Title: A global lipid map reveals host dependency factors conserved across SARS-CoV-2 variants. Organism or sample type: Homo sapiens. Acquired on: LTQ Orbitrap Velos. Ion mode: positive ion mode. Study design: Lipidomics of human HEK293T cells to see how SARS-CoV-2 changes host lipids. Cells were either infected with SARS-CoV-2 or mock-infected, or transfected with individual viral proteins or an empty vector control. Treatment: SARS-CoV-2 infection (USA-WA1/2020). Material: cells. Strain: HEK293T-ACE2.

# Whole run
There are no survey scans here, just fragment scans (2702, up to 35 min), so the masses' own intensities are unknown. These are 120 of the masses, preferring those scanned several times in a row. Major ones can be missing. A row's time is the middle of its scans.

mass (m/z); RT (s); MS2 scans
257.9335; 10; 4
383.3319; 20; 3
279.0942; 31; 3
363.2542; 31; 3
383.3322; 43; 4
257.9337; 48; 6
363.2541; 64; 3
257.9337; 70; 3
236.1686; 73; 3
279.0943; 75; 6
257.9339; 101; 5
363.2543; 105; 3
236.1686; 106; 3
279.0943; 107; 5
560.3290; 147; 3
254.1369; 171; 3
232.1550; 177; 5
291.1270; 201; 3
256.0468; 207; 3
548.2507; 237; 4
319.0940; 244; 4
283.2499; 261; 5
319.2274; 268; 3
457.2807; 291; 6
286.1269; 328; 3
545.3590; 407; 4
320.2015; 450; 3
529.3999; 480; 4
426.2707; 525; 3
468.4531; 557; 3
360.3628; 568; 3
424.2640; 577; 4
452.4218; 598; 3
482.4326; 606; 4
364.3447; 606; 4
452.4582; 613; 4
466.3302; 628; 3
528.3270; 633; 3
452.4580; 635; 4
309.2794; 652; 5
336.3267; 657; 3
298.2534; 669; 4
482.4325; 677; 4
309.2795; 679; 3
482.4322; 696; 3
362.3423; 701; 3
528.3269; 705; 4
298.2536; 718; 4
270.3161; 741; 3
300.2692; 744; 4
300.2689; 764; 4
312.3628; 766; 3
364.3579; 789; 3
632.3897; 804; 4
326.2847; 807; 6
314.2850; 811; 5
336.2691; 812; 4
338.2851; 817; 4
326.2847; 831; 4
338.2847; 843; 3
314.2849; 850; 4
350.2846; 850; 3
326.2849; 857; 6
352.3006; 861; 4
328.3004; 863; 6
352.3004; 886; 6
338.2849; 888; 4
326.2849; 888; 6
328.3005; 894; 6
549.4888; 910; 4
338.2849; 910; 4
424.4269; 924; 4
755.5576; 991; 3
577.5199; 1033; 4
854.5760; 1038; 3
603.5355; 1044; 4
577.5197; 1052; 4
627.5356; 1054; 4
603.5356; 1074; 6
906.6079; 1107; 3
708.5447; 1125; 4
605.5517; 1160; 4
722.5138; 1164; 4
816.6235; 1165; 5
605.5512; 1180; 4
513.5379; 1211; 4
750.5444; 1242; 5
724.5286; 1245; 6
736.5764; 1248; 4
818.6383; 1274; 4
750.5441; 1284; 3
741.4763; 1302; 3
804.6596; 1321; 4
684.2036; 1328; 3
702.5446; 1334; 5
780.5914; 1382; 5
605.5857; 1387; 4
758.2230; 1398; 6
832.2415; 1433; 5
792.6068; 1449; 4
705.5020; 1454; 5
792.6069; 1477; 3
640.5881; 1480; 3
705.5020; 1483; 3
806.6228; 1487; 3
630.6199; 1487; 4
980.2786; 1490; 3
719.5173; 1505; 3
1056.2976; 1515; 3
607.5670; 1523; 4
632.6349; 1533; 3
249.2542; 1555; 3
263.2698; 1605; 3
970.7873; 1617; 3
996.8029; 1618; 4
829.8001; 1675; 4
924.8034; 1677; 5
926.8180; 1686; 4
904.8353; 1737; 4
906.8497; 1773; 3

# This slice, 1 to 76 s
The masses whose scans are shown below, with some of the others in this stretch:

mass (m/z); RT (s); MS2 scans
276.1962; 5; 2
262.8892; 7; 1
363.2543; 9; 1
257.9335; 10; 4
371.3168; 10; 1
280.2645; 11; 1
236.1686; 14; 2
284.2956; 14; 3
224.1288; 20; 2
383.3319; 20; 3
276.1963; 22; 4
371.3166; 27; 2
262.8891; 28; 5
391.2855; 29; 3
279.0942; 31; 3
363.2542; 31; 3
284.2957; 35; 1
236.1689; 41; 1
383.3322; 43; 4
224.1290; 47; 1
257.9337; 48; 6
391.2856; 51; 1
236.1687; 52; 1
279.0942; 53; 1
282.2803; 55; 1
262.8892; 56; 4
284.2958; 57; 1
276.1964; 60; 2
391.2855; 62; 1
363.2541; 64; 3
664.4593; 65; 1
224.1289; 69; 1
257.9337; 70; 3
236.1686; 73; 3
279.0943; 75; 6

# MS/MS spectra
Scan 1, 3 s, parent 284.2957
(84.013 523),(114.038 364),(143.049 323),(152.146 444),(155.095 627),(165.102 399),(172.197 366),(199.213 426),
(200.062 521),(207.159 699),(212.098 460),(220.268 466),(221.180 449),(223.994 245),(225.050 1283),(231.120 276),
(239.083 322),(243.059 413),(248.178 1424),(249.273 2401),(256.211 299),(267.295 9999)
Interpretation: Best ion formula, uncertain: C18H38NO+.

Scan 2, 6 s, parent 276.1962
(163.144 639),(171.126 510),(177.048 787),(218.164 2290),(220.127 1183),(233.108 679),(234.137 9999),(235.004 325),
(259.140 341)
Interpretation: Ion formula C17H26NO2+; adduct and structure open. This scan alone may not settle the call. Some main peaks are unassigned, so the spectrum may be mixed.

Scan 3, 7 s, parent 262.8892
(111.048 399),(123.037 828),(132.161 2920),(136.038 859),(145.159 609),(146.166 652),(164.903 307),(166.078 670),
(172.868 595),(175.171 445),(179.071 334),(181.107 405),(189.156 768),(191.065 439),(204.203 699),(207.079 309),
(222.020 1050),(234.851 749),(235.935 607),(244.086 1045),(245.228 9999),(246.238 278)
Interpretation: Unassigned.

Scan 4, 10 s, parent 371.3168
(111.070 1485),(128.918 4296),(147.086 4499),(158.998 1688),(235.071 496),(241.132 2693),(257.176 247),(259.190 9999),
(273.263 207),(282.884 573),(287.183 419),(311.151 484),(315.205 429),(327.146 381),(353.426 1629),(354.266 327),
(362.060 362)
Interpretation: Best ion formula, uncertain: C22H43O4+. Some main peaks are unassigned, so the spectrum may be mixed.

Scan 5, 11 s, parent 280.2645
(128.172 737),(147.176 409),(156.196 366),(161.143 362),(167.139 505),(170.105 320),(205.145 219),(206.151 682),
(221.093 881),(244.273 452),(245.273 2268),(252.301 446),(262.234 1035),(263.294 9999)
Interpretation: Best ion formula, uncertain: C18H34NO+. This scan alone may not settle the call. Some main peaks are unassigned, so the spectrum may be mixed.

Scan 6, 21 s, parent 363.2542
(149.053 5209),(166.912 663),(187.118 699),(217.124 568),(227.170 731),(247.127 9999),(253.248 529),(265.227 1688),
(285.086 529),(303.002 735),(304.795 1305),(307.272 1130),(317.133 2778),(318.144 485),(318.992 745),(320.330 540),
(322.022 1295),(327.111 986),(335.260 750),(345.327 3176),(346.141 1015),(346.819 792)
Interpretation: Best ion formula, uncertain: C22H35O4+. This scan alone may not settle the call. Some main peaks are unassigned, so the spectrum may be mixed.

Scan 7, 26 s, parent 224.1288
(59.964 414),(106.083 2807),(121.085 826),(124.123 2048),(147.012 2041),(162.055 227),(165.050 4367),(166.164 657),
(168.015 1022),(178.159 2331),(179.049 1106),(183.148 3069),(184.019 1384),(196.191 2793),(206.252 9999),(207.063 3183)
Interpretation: Best ion formula, uncertain: C12H18NO3+. This scan alone may not settle the call. Some main peaks are unassigned, so the spectrum may be mixed.

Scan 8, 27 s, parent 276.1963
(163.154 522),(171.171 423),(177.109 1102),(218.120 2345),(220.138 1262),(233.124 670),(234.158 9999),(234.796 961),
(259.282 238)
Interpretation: Best ion formula, uncertain: C17H26NO2+. This scan alone may not settle the call. Some main peaks are unassigned, so the spectrum may be mixed.

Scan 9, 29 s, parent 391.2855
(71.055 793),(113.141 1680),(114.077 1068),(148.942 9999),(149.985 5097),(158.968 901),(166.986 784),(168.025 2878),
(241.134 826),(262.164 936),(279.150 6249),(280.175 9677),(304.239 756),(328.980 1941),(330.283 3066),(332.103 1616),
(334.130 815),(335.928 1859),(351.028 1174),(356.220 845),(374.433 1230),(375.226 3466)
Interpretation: Best ion formula, uncertain: C24H39O4+. This scan alone may not settle the call. Some main peaks are unassigned, so the spectrum may be mixed.

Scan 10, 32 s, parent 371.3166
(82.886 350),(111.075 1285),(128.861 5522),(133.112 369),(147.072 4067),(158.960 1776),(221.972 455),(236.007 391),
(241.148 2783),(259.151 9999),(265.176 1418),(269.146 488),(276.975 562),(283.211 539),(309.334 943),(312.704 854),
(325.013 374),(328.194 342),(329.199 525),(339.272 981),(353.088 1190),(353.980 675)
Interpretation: Best ion formula, uncertain: C22H43O4+. This scan alone may not settle the call. Some main peaks are unassigned, so the spectrum may be mixed.

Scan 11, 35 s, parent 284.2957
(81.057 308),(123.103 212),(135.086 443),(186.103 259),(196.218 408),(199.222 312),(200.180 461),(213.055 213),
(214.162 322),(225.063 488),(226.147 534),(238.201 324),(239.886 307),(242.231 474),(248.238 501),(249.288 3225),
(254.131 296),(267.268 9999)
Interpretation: Ion formula C18H38NO+; adduct and structure open. (p = 0.95)

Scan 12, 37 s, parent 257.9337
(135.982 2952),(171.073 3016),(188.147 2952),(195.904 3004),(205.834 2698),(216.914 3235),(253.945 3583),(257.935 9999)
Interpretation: Reads as inorganic or metal-containing ion. (p = 0.65)

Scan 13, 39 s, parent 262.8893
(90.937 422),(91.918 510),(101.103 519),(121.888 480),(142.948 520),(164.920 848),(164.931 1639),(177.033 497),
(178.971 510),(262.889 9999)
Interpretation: Reads as inorganic or metal-containing ion. (p = 0.65)

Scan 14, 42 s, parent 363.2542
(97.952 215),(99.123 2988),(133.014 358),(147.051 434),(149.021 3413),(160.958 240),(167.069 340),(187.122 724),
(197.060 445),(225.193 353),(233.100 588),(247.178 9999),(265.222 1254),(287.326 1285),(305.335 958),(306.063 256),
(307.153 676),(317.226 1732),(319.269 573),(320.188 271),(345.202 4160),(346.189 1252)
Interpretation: Best ion formula, uncertain: C22H35O4+. This scan alone may not settle the call. Some main peaks are unassigned, so the spectrum may be mixed.

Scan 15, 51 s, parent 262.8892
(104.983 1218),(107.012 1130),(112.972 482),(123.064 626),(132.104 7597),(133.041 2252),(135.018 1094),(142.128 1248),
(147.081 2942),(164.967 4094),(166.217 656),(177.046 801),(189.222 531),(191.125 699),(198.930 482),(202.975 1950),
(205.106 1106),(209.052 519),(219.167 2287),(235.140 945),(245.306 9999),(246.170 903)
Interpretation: Reads as inorganic or metal-containing ion. This scan alone may not settle the call. (p = 0.78)

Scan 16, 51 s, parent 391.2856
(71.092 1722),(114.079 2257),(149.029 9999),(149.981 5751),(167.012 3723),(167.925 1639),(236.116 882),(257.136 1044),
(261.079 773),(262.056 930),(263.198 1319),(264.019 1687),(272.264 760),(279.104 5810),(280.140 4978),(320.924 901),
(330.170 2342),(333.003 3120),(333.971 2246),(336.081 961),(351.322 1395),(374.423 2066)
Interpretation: Best ion formula, uncertain: C24H39O4+. This scan alone may not settle the call. Some main peaks are unassigned, so the spectrum may be mixed.

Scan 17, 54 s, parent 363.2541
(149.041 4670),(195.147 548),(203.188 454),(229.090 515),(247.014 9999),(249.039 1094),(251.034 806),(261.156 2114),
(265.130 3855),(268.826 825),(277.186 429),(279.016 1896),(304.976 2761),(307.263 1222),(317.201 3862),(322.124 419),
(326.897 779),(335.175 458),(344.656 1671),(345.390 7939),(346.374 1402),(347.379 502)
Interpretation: Ion formula C22H35O4+; adduct and structure open. This scan alone may not settle the call. Some main peaks are unassigned, so the spectrum may be mixed.

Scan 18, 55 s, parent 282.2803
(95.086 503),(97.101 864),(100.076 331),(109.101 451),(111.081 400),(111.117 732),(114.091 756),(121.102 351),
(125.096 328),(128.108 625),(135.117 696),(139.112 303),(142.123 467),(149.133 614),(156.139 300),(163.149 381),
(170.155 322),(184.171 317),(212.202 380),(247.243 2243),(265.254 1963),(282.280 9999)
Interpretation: Precursor loses NH3 to 265.254, H2O + NH3 to 247.243. Tentatively the lipid FA 18:1 amide (C18H35NO, [M+H]+). (p = 0.61)

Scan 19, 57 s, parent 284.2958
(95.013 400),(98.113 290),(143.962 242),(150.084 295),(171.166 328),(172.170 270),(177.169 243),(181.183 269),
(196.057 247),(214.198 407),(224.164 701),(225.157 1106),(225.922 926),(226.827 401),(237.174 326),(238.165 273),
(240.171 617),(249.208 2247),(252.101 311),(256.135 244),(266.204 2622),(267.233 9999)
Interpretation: Best ion formula, uncertain: C18H38NO+. Some main peaks are unassigned, so the spectrum may be mixed.

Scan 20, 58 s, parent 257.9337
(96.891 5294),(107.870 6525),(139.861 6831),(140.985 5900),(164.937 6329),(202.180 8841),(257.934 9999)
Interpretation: Reads as inorganic or metal-containing ion. (p = 0.65)

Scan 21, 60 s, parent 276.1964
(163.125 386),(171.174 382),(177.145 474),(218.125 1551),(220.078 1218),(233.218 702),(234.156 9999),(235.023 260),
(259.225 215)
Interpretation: Best ion formula, uncertain: C17H26NO2+. This scan alone may not settle the call. Some main peaks are unassigned, so the spectrum may be mixed.

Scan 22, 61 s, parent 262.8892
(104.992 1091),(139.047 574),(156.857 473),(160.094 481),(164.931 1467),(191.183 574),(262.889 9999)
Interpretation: Reads as inorganic or metal-containing ion. This scan alone may not settle the call. (p = 0.78)

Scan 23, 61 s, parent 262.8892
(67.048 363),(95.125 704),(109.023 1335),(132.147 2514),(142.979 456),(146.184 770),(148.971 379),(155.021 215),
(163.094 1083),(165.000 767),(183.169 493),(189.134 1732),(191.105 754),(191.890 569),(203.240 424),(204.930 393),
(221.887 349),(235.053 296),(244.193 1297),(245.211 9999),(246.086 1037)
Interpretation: Reads as inorganic or metal-containing ion. This scan alone may not settle the call. (p = 0.78)

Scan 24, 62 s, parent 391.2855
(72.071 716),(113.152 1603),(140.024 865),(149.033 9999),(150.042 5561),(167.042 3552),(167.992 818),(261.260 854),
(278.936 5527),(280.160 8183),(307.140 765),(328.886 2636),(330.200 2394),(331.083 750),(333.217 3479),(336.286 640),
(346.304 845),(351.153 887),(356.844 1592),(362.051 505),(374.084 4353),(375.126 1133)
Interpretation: Best ion formula, uncertain: C24H39O4+. This scan alone may not settle the call. Some main peaks are unassigned, so the spectrum may be mixed.

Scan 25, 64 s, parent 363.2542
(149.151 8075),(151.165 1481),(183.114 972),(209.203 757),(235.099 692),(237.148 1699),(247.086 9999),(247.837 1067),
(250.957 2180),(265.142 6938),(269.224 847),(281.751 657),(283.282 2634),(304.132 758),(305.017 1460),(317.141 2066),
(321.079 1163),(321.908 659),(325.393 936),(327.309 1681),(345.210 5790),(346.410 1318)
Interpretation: Best ion formula, uncertain: C22H35O4+. This scan alone may not settle the call. Some main peaks are unassigned, so the spectrum may be mixed.

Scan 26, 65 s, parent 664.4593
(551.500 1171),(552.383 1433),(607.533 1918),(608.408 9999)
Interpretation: Tentative formulas, best first: C41H62NO6+ 0.19.

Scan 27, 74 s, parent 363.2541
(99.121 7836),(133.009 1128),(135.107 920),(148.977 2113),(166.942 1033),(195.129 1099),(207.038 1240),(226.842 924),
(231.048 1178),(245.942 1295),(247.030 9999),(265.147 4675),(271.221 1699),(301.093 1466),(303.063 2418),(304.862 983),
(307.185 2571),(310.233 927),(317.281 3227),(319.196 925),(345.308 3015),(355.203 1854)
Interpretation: Best ion formula, uncertain: C22H35O4+. This scan alone may not settle the call. Some main peaks are unassigned, so the spectrum may be mixed.

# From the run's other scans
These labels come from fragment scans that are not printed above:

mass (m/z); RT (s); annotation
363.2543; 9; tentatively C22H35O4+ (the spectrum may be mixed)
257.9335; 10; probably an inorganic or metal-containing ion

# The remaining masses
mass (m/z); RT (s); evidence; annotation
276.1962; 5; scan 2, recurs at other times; probably C17H26NO2+ (the spectrum may be mixed) (perhaps background, or a peak's tail)
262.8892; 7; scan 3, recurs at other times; no label (perhaps background, or a peak's tail)
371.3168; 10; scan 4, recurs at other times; tentatively C22H43O4+ (the spectrum may be mixed) (perhaps background, or a peak's tail)
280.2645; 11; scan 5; tentatively C18H34NO+ (the spectrum may be mixed)
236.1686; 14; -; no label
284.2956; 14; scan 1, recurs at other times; tentatively C18H38NO+ (perhaps background, or a peak's tail)
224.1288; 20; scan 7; tentatively C12H18NO3+ (the spectrum may be mixed)
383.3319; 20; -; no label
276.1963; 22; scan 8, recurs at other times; tentatively C17H26NO2+ (the spectrum may be mixed) (perhaps background, or a peak's tail)
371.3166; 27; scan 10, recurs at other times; tentatively C22H43O4+ (the spectrum may be mixed) (perhaps background, or a peak's tail)
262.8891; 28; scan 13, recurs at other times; probably an inorganic or metal-containing ion (perhaps background, or a peak's tail)
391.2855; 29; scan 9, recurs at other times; tentatively C24H39O4+ (the spectrum may be mixed) (perhaps background, or a peak's tail)
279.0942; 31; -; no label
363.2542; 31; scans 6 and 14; tentatively C22H35O4+ (the spectrum may be mixed)
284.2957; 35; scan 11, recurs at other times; C18H38NO+ (perhaps background, or a peak's tail)
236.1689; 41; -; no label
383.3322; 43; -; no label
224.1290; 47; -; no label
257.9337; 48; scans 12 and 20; probably an inorganic or metal-containing ion
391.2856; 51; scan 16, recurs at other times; tentatively C24H39O4+ (the spectrum may be mixed) (perhaps background, or a peak's tail)
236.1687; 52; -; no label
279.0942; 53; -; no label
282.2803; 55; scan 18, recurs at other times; tentatively FA 18:1 amide, C18H35NO [M+H]+, usually a lab contaminant (perhaps background, or a peak's tail)
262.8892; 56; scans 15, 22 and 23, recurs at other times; probably an inorganic or metal-containing ion (perhaps background, or a peak's tail)
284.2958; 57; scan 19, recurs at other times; tentatively C18H38NO+ (the spectrum may be mixed) (perhaps background, or a peak's tail)
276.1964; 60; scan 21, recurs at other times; tentatively C17H26NO2+ (the spectrum may be mixed) (perhaps background, or a peak's tail)
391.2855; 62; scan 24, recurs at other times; tentatively C24H39O4+ (the spectrum may be mixed) (perhaps background, or a peak's tail)
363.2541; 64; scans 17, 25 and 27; probably C22H35O4+ (the spectrum may be mixed)
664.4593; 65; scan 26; no label
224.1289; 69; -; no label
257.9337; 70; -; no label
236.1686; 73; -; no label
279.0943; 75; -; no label